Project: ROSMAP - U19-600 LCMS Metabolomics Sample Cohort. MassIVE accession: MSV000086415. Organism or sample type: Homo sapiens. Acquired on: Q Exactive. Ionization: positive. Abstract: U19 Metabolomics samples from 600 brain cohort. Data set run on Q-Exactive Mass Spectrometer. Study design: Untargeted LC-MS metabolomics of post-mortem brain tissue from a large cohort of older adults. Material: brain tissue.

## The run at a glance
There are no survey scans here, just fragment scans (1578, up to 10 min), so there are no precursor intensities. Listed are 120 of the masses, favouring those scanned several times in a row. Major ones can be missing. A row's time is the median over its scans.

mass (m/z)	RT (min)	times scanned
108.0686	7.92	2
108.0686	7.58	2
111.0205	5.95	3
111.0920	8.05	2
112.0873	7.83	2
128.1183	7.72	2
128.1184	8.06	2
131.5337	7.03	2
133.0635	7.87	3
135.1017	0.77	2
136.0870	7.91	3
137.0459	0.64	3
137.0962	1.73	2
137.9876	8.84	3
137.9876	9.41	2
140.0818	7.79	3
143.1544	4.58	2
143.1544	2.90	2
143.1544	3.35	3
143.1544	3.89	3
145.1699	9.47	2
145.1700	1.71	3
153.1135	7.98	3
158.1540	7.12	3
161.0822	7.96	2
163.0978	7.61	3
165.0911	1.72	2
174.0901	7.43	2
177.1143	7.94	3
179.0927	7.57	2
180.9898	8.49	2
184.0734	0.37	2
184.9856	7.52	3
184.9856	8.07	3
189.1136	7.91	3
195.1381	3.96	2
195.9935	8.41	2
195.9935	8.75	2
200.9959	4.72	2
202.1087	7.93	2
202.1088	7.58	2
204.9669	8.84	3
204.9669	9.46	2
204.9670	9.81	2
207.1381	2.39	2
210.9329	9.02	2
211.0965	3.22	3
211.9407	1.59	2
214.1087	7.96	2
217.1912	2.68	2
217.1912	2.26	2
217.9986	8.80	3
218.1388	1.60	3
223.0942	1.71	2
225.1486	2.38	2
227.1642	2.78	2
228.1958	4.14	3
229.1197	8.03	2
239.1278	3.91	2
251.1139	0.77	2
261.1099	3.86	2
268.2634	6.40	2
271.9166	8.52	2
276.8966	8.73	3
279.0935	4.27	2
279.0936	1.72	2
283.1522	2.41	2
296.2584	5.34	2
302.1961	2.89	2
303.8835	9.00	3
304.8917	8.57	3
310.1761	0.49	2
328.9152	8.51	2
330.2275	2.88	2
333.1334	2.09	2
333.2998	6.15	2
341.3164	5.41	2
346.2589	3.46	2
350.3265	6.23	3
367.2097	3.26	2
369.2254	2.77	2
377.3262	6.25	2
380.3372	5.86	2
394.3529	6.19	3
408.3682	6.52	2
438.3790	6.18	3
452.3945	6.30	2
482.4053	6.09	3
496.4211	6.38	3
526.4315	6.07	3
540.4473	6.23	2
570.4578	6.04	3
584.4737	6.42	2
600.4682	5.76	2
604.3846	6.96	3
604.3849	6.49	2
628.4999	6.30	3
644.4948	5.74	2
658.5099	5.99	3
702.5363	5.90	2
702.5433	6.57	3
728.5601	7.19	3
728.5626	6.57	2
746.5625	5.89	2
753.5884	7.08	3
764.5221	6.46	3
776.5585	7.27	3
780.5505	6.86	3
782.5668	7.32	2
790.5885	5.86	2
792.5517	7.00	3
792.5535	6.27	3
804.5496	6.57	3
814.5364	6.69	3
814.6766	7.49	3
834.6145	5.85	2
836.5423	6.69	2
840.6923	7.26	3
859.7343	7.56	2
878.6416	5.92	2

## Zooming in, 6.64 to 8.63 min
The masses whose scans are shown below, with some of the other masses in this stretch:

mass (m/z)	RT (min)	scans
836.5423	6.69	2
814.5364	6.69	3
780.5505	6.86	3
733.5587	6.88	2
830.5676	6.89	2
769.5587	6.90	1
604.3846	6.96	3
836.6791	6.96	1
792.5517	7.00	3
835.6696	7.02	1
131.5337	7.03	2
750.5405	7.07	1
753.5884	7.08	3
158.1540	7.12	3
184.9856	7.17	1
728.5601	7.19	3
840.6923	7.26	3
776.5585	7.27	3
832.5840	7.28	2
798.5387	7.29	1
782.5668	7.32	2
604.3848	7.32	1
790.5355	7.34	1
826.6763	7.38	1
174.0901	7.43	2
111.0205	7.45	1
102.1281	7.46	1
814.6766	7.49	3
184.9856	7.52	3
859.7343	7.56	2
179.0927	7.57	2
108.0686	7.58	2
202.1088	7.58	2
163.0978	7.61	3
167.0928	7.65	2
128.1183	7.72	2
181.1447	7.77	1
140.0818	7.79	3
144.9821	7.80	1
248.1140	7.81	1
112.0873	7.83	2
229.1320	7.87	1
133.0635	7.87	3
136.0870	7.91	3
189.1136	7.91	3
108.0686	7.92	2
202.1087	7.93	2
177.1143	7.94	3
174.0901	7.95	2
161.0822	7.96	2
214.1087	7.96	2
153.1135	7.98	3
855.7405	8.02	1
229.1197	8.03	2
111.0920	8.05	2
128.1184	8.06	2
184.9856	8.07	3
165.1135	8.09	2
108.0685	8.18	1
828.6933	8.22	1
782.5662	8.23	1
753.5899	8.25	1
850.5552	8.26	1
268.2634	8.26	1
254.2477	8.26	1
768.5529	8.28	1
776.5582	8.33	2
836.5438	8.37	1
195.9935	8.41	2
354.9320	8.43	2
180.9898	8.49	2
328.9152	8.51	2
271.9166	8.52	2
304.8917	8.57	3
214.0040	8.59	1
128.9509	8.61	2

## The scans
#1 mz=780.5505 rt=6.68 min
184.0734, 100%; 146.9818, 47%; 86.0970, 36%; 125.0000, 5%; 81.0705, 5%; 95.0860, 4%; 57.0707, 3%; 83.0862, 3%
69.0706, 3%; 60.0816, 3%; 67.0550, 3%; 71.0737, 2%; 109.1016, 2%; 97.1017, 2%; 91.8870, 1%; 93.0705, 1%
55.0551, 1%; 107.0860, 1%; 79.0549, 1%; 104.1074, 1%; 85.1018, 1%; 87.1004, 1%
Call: Tentatively the lipid PC 36:5 (C44H78NO8P, [M+H]+).
Peak formulas, by exact mass: 184.0734 C5H15NO4P+ | 125.0000 C2H6O4P+ | 95.0860 C7H11+ | 86.0970 C5H12N+ | 81.0705 C6H9+

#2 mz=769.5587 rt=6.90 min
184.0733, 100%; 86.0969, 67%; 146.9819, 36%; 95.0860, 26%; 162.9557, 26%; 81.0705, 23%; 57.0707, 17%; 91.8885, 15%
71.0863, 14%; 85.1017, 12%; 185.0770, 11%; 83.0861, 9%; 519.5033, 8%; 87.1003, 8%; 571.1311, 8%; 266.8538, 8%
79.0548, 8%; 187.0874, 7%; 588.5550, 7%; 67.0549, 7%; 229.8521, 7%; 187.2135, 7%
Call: Tentative composition C43H79NO8P+.

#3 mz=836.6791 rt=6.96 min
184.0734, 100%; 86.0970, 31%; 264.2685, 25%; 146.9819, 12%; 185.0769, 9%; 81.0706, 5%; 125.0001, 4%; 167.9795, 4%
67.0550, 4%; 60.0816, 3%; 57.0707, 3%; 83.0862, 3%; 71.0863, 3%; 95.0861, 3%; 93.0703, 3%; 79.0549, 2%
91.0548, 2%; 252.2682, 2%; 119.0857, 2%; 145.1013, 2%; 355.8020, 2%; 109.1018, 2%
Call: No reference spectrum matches. Formula: undetermined. Low-mass fragments fit 86.0970 C5H12N+, 81.0706 C6H9+.

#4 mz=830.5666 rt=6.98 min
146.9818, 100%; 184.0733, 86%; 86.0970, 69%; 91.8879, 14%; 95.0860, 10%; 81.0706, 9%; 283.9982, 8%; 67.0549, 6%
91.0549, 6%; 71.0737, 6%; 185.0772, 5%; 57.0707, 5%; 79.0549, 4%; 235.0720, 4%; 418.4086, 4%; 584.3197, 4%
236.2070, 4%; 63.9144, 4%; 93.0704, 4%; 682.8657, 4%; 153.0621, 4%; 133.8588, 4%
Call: Ion C46H82NNaO8P+, likely [M+Na]+ of C46H82NO8P; structure open. Class: Glycerophospholipids.
Peak formulas, by exact mass: 235.0720 C7H17NaO5P+ | 146.9818 C2H5NaO4P+ | 95.0860 C7H11+ | 91.0549 C7H7+ | 86.0970 C5H12N+ | 81.0706 C6H9+ | 79.0549 C6H7+ | 67.0549 C5H7+ | 57.0707 C4H9+

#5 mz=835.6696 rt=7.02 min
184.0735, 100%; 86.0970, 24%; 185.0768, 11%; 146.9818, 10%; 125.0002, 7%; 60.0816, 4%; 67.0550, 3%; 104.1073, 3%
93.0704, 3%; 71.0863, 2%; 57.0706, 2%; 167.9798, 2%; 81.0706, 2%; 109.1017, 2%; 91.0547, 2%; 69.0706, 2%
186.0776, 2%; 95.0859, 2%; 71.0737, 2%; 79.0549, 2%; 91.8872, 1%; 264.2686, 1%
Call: Tentative composition C47H93N2NaO6P+.
Peak formulas, by exact mass: 146.9818 C2H5NaO4P+ | 86.0970 C5H12N+

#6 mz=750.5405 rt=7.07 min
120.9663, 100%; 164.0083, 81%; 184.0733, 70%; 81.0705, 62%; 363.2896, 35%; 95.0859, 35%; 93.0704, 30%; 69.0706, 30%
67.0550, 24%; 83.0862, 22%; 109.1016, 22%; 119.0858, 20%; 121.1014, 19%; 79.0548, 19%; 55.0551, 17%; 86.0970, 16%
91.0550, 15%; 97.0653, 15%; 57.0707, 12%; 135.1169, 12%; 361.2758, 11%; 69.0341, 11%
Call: Ion formula C41H78NNaO7P+; adduct and structure open. This ion alone may not settle the call.
Peak formulas, by exact mass: 363.2896 C23H39O3+ | 361.2758 C23H37O3+ | 164.0083 C2H8NNaO4P+ | 135.1169 C10H15+ | 121.1014 C9H13+ | 119.0858 C9H11+ | 109.1016 C8H13+ | 97.0653 C6H9O+ | 95.0859 C7H11+ | 93.0704 C7H9+ | 91.0550 C7H7+ | 86.0970 C5H12N+ | 83.0862 C6H11+ | 81.0705 C6H9+ | 79.0548 C6H7+ | 69.0706 C5H9+ | 69.0341 C4H5O+ | 67.0550 C5H7+ | 57.0707 C4H9+ | 55.0551 C4H7+

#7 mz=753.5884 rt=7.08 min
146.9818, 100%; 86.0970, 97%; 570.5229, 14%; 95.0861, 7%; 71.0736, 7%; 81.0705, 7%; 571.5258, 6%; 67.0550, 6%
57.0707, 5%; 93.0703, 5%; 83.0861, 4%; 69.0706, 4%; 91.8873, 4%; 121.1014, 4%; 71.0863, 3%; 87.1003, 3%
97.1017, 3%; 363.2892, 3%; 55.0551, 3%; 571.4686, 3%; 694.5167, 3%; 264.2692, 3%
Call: Tentatively the lipid SM 36:1;O2 (C41H83N2O6P, [M+Na]+).
Peak formulas, by exact mass: 570.5229 C36H69NNaO2+ | 146.9818 C2H5NaO4P+ | 95.0861 C7H11+ | 93.0703 C7H9+ | 86.0970 C5H12N+ | 83.0861 C6H11+ | 81.0705 C6H9+ | 69.0706 C5H9+ | 67.0550 C5H7+ | 57.0707 C4H9+

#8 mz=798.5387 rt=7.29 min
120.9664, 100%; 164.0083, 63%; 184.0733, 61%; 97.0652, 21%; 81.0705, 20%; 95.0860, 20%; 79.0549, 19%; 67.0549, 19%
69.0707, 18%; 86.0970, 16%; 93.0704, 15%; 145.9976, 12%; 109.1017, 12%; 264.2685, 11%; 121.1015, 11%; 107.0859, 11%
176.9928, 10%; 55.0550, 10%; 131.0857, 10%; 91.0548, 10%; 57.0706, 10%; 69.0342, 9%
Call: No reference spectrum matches. Formula: undetermined. Low-mass fragments fit 131.0857 C10H11+, 121.1015 C9H13+, 109.1017 C8H13+, 107.0859 C8H11+, 97.0652 C6H9O+, 95.0860 C7H11+, 93.0704 C7H9+, 91.0548 C7H7+, 86.0970 C5H12N+, 81.0705 C6H9+, 79.0549 C6H7+.

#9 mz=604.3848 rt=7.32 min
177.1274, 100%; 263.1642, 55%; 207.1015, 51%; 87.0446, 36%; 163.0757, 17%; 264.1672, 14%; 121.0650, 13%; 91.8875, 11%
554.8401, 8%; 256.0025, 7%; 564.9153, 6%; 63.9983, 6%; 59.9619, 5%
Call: [M+NH4]+ of C34H50O8, probably Cc1cc(CCC(=O)OCCOCCOCCOC(=O)CCc2cc(C)c(O)c(C(C)(C)C)c2)cc(C(C)(C)C)c1O. Class: Benzene and substituted derivatives.
Ranked candidates for C34H50O8 [M+NH4]+: Cc1cc(CCC(=O)OCCOCCOCCOC(=O)CCc2cc(C)c(O)c(C(C)(C)C)c2)cc(C(C)(C)C)c1O 0.84 | something else 0.16
Peak formulas, by exact mass: 263.1642 C16H23O3+ from *CCOC(=O)CCc1cc(C)c(O)c(C(C)(C)C)c1 | 207.1015 C12H15O3+ | 177.1274 C12H17O+ from *Cc1cc(C)c(O)c(C(C)(C)C)c1 | 163.0757 C10H11O2+ | 121.0650 C8H9O+ | 87.0446 C4H7O2+

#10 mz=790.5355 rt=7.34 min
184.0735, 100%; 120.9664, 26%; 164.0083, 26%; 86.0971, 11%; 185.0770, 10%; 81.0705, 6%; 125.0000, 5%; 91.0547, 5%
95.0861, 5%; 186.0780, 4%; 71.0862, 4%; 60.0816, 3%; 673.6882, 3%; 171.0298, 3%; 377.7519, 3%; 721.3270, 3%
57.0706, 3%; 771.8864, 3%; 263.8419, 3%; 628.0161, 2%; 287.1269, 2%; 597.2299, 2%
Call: Tentative composition C43H78NNaO8P+.
Peak formulas, by exact mass: 164.0083 C2H8NNaO4P+ | 95.0861 C7H11+ | 91.0547 C7H7+ | 86.0971 C5H12N+ | 81.0705 C6H9+

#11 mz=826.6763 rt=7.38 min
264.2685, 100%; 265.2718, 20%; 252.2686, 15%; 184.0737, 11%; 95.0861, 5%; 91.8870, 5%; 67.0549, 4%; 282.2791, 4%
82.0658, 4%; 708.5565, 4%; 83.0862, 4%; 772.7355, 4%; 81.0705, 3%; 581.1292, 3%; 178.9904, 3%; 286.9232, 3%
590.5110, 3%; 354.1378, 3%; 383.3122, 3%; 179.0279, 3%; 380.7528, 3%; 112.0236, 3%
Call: Probably HexCer 42:2;O3, C48H91NO9, as [M+H]+.
Peak formulas, by exact mass: 282.2791 C18H36NO+ | 264.2685 C18H34N+ | 252.2686 C17H34N+ | 95.0861 C7H11+ | 67.0549 C5H7+

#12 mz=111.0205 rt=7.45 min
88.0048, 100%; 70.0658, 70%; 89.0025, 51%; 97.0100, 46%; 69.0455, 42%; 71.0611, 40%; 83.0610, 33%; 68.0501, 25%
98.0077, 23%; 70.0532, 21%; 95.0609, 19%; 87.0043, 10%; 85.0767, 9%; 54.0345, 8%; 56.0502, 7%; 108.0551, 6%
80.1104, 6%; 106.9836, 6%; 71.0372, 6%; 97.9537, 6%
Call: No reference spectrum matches. Formula: undetermined.

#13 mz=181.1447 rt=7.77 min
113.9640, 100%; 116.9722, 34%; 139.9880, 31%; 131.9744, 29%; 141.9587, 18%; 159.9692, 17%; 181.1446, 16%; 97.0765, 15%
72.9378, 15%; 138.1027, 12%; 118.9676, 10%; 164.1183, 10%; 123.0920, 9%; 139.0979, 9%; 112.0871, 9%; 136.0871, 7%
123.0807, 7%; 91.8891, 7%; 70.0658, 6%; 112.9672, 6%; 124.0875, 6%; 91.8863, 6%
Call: Ion formula C9H17N4+; adduct and structure open. This ion alone may not settle the call. Some main peaks are unassigned, so the spectrum may be mixed.

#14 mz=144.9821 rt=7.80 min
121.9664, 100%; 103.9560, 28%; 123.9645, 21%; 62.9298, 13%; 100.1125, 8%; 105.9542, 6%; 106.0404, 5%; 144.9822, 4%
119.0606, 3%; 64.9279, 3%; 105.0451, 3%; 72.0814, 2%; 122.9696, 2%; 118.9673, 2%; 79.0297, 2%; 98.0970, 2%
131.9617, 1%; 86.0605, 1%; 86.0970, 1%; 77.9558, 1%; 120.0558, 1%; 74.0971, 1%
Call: Reads as inorganic or metal-containing ion.

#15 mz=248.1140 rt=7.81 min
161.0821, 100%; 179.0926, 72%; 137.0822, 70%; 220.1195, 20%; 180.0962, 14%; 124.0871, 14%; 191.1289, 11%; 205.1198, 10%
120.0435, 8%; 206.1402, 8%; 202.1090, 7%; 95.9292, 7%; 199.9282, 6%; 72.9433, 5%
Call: Tentative composition C11H14N5O2+.
Peak formulas, by exact mass: 220.1195 C10H14N5O+ (loss of CO) | 202.1090 C10H12N5+ (loss of CH2O2) | 179.0926 C8H11N4O+ (loss of C3H3NO) | 161.0821 C8H9N4+ (loss of C3H5NO2) | 137.0822 C6H9N4+ | 124.0871 C6H10N3+

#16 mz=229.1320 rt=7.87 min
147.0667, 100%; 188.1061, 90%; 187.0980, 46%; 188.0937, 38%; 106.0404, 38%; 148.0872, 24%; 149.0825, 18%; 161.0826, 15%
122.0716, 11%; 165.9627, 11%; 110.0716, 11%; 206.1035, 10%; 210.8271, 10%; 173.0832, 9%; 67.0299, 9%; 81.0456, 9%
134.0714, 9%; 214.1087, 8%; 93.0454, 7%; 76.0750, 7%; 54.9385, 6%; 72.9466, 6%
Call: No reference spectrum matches. Formula: undetermined. Low-mass fragments fit 161.0826 C8H9N4+, 93.0454 C5H5N2+.

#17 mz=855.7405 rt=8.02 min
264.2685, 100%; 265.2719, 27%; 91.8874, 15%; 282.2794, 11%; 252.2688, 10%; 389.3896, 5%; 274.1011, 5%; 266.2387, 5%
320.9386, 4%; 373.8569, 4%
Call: Tentatively the lipid HexCer 44:2;O2 (C50H95NO8, [M+NH4]+).
Peak formulas, by exact mass: 389.3896 C26H49N2+ | 282.2794 C18H36NO+ | 264.2685 C18H34N+ | 252.2688 C17H34N+

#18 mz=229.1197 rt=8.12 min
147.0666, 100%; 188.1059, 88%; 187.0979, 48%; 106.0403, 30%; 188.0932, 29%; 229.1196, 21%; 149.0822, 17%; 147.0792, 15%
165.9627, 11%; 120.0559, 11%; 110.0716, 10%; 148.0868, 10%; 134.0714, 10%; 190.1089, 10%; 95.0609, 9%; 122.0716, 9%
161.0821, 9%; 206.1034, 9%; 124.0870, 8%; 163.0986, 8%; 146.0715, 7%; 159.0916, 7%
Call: Tentative composition C11H13N6+. The call may need more than this one scan.
Peak formulas, by exact mass: 229.1196 precursor | 188.1059 C10H12N4+• | 188.0932 C9H10N5+ (loss of C2H3N) | 187.0979 C10H11N4+ (loss of CH2N2) | 163.0986 C8H11N4+ (loss of C3H2N2) | 161.0821 C8H9N4+ (loss of C3H4N2) | 149.0822 C7H9N4+ (loss of C4H4N2) | 148.0868 C8H10N3+ (loss of C3H3N3) | 147.0792 C8H9N3+• | 147.0666 C7H7N4+ (loss of C4H6N2) | 146.0715 C8H8N3+ (loss of C3H5N3) | 134.0714 C7H8N3+ (loss of C4H5N3) | 124.0870 C6H10N3+ | 122.0716 C6H8N3+ | 120.0559 C6H6N3+ | 110.0716 C5H8N3+ | 106.0403 C5H4N3+ | 95.0609 C5H7N2+

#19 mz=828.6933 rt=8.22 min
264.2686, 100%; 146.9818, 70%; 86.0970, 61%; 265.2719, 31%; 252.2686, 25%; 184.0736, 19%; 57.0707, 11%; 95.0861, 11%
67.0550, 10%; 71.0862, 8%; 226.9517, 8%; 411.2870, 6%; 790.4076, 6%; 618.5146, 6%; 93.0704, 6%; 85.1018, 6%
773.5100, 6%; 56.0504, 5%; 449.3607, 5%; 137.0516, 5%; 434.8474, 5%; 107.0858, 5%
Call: Ion C48H94NO9+, likely [M+H]+ of C48H93NO9; structure open. Class: Sphingolipids.
Ranked candidates for C48H93NO9 [M+H]+: CCCCCCCCCCCCCC=CC(O)C(COC1OC(CO)C(O)C(O)C1O)NC(=O)OCCCCCCCCCCCCCCCCCCCCCCC 0.18 | something else 0.82
Peak formulas, by exact mass: 264.2686 C18H34N+ | 252.2686 C17H34N+ | 107.0858 C8H11+ | 95.0861 C7H11+ | 93.0704 C7H9+ | 86.0970 C5H12N+ | 85.1018 C6H13+ | 71.0862 C5H11+ | 67.0550 C5H7+ | 57.0707 C4H9+ | 56.0504 C3H6N+

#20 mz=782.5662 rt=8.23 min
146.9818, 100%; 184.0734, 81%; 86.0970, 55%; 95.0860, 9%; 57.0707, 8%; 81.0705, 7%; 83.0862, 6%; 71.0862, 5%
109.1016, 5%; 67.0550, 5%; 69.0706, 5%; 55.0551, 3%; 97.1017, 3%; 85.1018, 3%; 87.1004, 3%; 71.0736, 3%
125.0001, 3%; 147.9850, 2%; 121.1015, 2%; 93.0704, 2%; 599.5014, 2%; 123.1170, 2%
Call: Ion C42H82NNaO8P+, likely [M+Na]+ of C42H82NO8P; structure open.
Peak formulas, by exact mass: 146.9818 C2H5NaO4P+ | 109.1016 C8H13+ | 95.0860 C7H11+ | 86.0970 C5H12N+ | 83.0862 C6H11+ | 81.0705 C6H9+ | 71.0862 C5H11+ | 69.0706 C5H9+ | 67.0550 C5H7+ | 57.0707 C4H9+

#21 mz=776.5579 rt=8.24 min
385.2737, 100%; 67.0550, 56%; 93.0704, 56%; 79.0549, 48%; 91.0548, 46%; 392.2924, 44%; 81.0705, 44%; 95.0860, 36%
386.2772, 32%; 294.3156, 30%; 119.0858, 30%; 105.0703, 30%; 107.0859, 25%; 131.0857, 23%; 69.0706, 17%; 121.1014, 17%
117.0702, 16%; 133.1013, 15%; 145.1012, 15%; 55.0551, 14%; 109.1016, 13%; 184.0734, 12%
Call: Ion formula C45H79NO7P+; adduct and structure open.
Peak formulas, by exact mass: 392.2924 C24H40O4+• | 294.3156 C20H40N+ | 184.0734 C5H15NO4P+ | 145.1012 C11H13+ | 133.1013 C10H13+ | 131.0857 C10H11+ | 121.1014 C9H13+ | 119.0858 C9H11+ | 117.0702 C9H9+ | 109.1016 C8H13+ | 107.0859 C8H11+ | 105.0703 C8H9+ | 95.0860 C7H11+ | 93.0704 C7H9+ | 91.0548 C7H7+ | 81.0705 C6H9+ | 79.0549 C6H7+ | 69.0706 C5H9+ | 67.0550 C5H7+ | 55.0551 C4H7+

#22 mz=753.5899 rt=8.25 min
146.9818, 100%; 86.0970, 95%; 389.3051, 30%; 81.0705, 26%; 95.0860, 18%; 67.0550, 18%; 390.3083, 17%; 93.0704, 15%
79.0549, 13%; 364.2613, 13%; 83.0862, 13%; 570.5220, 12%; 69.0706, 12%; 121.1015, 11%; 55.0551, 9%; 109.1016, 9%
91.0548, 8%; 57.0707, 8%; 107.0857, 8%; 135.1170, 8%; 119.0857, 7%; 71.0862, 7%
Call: Tentatively the lipid SM 36:1;O2 (C41H83N2O6P, [M+Na]+).
Peak formulas, by exact mass: 570.5220 C36H69NNaO2+ | 389.3051 C25H41O3+ | 146.9818 C2H5NaO4P+ | 135.1170 C10H15+ | 121.1015 C9H13+ | 119.0857 C9H11+ | 109.1016 C8H13+ | 107.0857 C8H11+ | 95.0860 C7H11+ | 93.0704 C7H9+ | 91.0548 C7H7+ | 86.0970 C5H12N+ | 83.0862 C6H11+ | 81.0705 C6H9+ | 79.0549 C6H7+ | 71.0862 C5H11+ | 69.0706 C5H9+ | 67.0550 C5H7+ | 57.0707 C4H9+ | 55.0551 C4H7+

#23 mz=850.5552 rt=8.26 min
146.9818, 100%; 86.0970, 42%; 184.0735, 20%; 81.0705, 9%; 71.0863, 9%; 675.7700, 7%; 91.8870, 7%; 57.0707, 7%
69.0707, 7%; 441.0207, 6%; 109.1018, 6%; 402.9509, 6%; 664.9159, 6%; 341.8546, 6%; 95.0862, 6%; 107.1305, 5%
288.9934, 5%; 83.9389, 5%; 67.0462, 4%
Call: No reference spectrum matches. Formula: undetermined. Low-mass fragments fit 109.1018 C8H13+, 95.0862 C7H11+, 86.0970 C5H12N+, 81.0705 C6H9+.

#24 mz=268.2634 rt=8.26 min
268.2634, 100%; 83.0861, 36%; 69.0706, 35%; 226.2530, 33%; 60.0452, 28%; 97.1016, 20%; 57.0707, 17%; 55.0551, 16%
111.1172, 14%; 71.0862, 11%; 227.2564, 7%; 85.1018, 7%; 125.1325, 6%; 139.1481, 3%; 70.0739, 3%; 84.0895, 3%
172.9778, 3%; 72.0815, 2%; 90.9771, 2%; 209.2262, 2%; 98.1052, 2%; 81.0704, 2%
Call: Tentative composition C17H34NO+.
Peak formulas, by exact mass: 268.2634 precursor | 226.2530 C15H32N+ (loss of C2H2O) | 209.2262 C15H29+ (loss of C2H5NO) | 139.1481 C10H19+ | 125.1325 C9H17+ | 111.1172 C8H15+ | 97.1016 C7H13+ | 85.1018 C6H13+ | 83.0861 C6H11+ | 81.0704 C6H9+ | 72.0815 C4H10N+ | 71.0862 C5H11+ | 69.0706 C5H9+ | 60.0452 C2H6NO+ | 57.0707 C4H9+ | 55.0551 C4H7+

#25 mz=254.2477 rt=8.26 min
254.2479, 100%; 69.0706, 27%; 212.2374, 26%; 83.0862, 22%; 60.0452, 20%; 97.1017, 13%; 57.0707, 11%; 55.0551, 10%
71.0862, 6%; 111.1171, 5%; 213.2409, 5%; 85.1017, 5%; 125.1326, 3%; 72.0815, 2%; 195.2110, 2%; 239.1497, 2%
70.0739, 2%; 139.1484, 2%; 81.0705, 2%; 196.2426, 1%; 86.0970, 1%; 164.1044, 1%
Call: Ion C16H32NO+, likely [M+H]+ of C16H31NO; structure open.
Peak formulas, by exact mass: 254.2479 precursor | 212.2374 C14H30N+ (loss of C2H2O) | 195.2110 C14H27+ (loss of C2H5NO) | 139.1484 C10H19+ | 125.1326 C9H17+ | 111.1171 C8H15+ | 97.1017 C7H13+ | 86.0970 C5H12N+ | 85.1017 C6H13+ | 83.0862 C6H11+ | 81.0705 C6H9+ | 72.0815 C4H10N+ | 71.0862 C5H11+ | 69.0706 C5H9+ | 60.0452 C2H6NO+ | 57.0707 C4H9+ | 55.0551 C4H7+

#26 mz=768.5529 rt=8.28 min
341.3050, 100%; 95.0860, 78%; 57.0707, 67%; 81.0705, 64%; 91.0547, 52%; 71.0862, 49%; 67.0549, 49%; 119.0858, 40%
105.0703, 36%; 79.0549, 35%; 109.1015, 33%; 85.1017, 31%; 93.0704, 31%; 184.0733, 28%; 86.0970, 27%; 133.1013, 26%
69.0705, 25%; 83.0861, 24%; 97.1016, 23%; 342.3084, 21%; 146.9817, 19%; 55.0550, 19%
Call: Ion formula C43H79NO8P+; adduct and structure open. Class: Glycerophospholipids.
Peak formulas, by exact mass: 184.0733 C5H15NO4P+ | 133.1013 C10H13+ | 119.0858 C9H11+ | 109.1015 C8H13+ | 105.0703 C8H9+ | 97.1016 C7H13+ | 95.0860 C7H11+ | 93.0704 C7H9+ | 91.0547 C7H7+ | 86.0970 C5H12N+ | 85.1017 C6H13+ | 83.0861 C6H11+ | 81.0705 C6H9+ | 79.0549 C6H7+ | 71.0862 C5H11+ | 69.0705 C5H9+ | 67.0549 C5H7+ | 57.0707 C4H9+ | 55.0550 C4H7+

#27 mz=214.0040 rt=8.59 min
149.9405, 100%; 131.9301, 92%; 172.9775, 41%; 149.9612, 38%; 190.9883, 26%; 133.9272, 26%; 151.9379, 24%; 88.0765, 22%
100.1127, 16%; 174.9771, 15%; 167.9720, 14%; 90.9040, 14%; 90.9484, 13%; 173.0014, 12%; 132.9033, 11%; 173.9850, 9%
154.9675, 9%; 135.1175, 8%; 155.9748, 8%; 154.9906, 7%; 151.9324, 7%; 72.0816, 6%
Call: Reads as inorganic or metal-containing ion.

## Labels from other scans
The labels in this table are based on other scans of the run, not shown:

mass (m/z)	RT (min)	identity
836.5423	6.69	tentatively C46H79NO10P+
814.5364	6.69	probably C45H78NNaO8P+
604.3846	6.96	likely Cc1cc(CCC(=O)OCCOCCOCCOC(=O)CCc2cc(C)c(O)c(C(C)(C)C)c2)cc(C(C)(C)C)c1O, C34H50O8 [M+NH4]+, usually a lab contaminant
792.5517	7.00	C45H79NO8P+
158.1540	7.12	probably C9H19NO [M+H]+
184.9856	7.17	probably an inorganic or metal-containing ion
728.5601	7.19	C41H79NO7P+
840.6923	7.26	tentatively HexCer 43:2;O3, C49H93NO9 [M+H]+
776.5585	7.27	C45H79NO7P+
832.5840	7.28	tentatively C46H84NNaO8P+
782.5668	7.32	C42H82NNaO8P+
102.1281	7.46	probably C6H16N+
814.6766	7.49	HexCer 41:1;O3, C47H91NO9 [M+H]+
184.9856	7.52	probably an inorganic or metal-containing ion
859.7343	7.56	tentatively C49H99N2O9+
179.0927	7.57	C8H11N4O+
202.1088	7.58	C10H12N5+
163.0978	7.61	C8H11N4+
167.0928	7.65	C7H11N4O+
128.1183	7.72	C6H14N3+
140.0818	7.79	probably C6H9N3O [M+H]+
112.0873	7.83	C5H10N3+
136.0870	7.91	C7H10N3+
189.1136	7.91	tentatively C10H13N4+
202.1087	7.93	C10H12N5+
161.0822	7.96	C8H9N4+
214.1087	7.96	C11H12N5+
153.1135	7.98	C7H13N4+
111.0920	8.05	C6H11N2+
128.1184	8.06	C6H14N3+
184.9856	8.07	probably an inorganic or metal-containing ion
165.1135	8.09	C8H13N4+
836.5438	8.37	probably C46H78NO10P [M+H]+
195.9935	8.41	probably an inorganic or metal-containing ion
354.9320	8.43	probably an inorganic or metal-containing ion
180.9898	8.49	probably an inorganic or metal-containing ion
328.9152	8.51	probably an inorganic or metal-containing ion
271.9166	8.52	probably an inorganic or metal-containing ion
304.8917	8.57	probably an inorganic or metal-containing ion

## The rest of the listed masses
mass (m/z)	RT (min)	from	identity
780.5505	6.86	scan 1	tentatively PC 36:5, C44H78NO8P [M+H]+
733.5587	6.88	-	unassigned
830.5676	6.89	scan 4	probably C46H82NO8P [M+Na]+
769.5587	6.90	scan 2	perhaps an isotope peak of C43H79NO8P+
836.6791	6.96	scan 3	unassigned
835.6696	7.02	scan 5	tentatively C47H93N2NaO6P+
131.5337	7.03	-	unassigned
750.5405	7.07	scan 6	probably C41H78NNaO7P+
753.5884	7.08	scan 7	tentatively SM 36:1;O2, C41H83N2O6P [M+Na]+
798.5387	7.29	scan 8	unassigned
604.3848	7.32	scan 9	likely Cc1cc(CCC(=O)OCCOCCOCCOC(=O)CCc2cc(C)c(O)c(C(C)(C)C)c2)cc(C(C)(C)C)c1O, C34H50O8 [M+NH4]+, usually a lab contaminant
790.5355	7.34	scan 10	tentatively C43H78NNaO8P+
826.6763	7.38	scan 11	likely HexCer 42:2;O3, C48H91NO9 [M+H]+
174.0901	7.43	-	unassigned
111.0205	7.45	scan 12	unassigned
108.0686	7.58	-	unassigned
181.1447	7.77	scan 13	probably C9H17N4+ (the spectrum may be mixed)
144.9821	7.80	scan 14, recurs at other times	probably an inorganic or metal-containing ion (perhaps background, or a peak's tail)
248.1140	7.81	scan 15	tentatively C11H14N5O2+
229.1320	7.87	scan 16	unassigned
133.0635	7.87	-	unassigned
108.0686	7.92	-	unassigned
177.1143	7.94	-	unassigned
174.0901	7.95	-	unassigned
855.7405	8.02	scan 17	tentatively HexCer 44:2;O2, C50H95NO8 [M+NH4]+
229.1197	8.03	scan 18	tentatively C11H13N6+
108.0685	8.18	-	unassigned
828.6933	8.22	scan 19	probably C48H93NO9 [M+H]+
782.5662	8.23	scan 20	probably C42H82NO8P [M+Na]+
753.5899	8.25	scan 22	tentatively SM 36:1;O2, C41H83N2O6P [M+Na]+
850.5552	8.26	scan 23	unassigned
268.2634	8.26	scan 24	tentatively C17H34NO+
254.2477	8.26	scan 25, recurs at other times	probably C16H31NO [M+H]+ (perhaps background, or a peak's tail)
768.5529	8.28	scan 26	C43H79NO8P+
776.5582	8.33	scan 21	C45H79NO7P+
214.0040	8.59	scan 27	probably an inorganic or metal-containing ion
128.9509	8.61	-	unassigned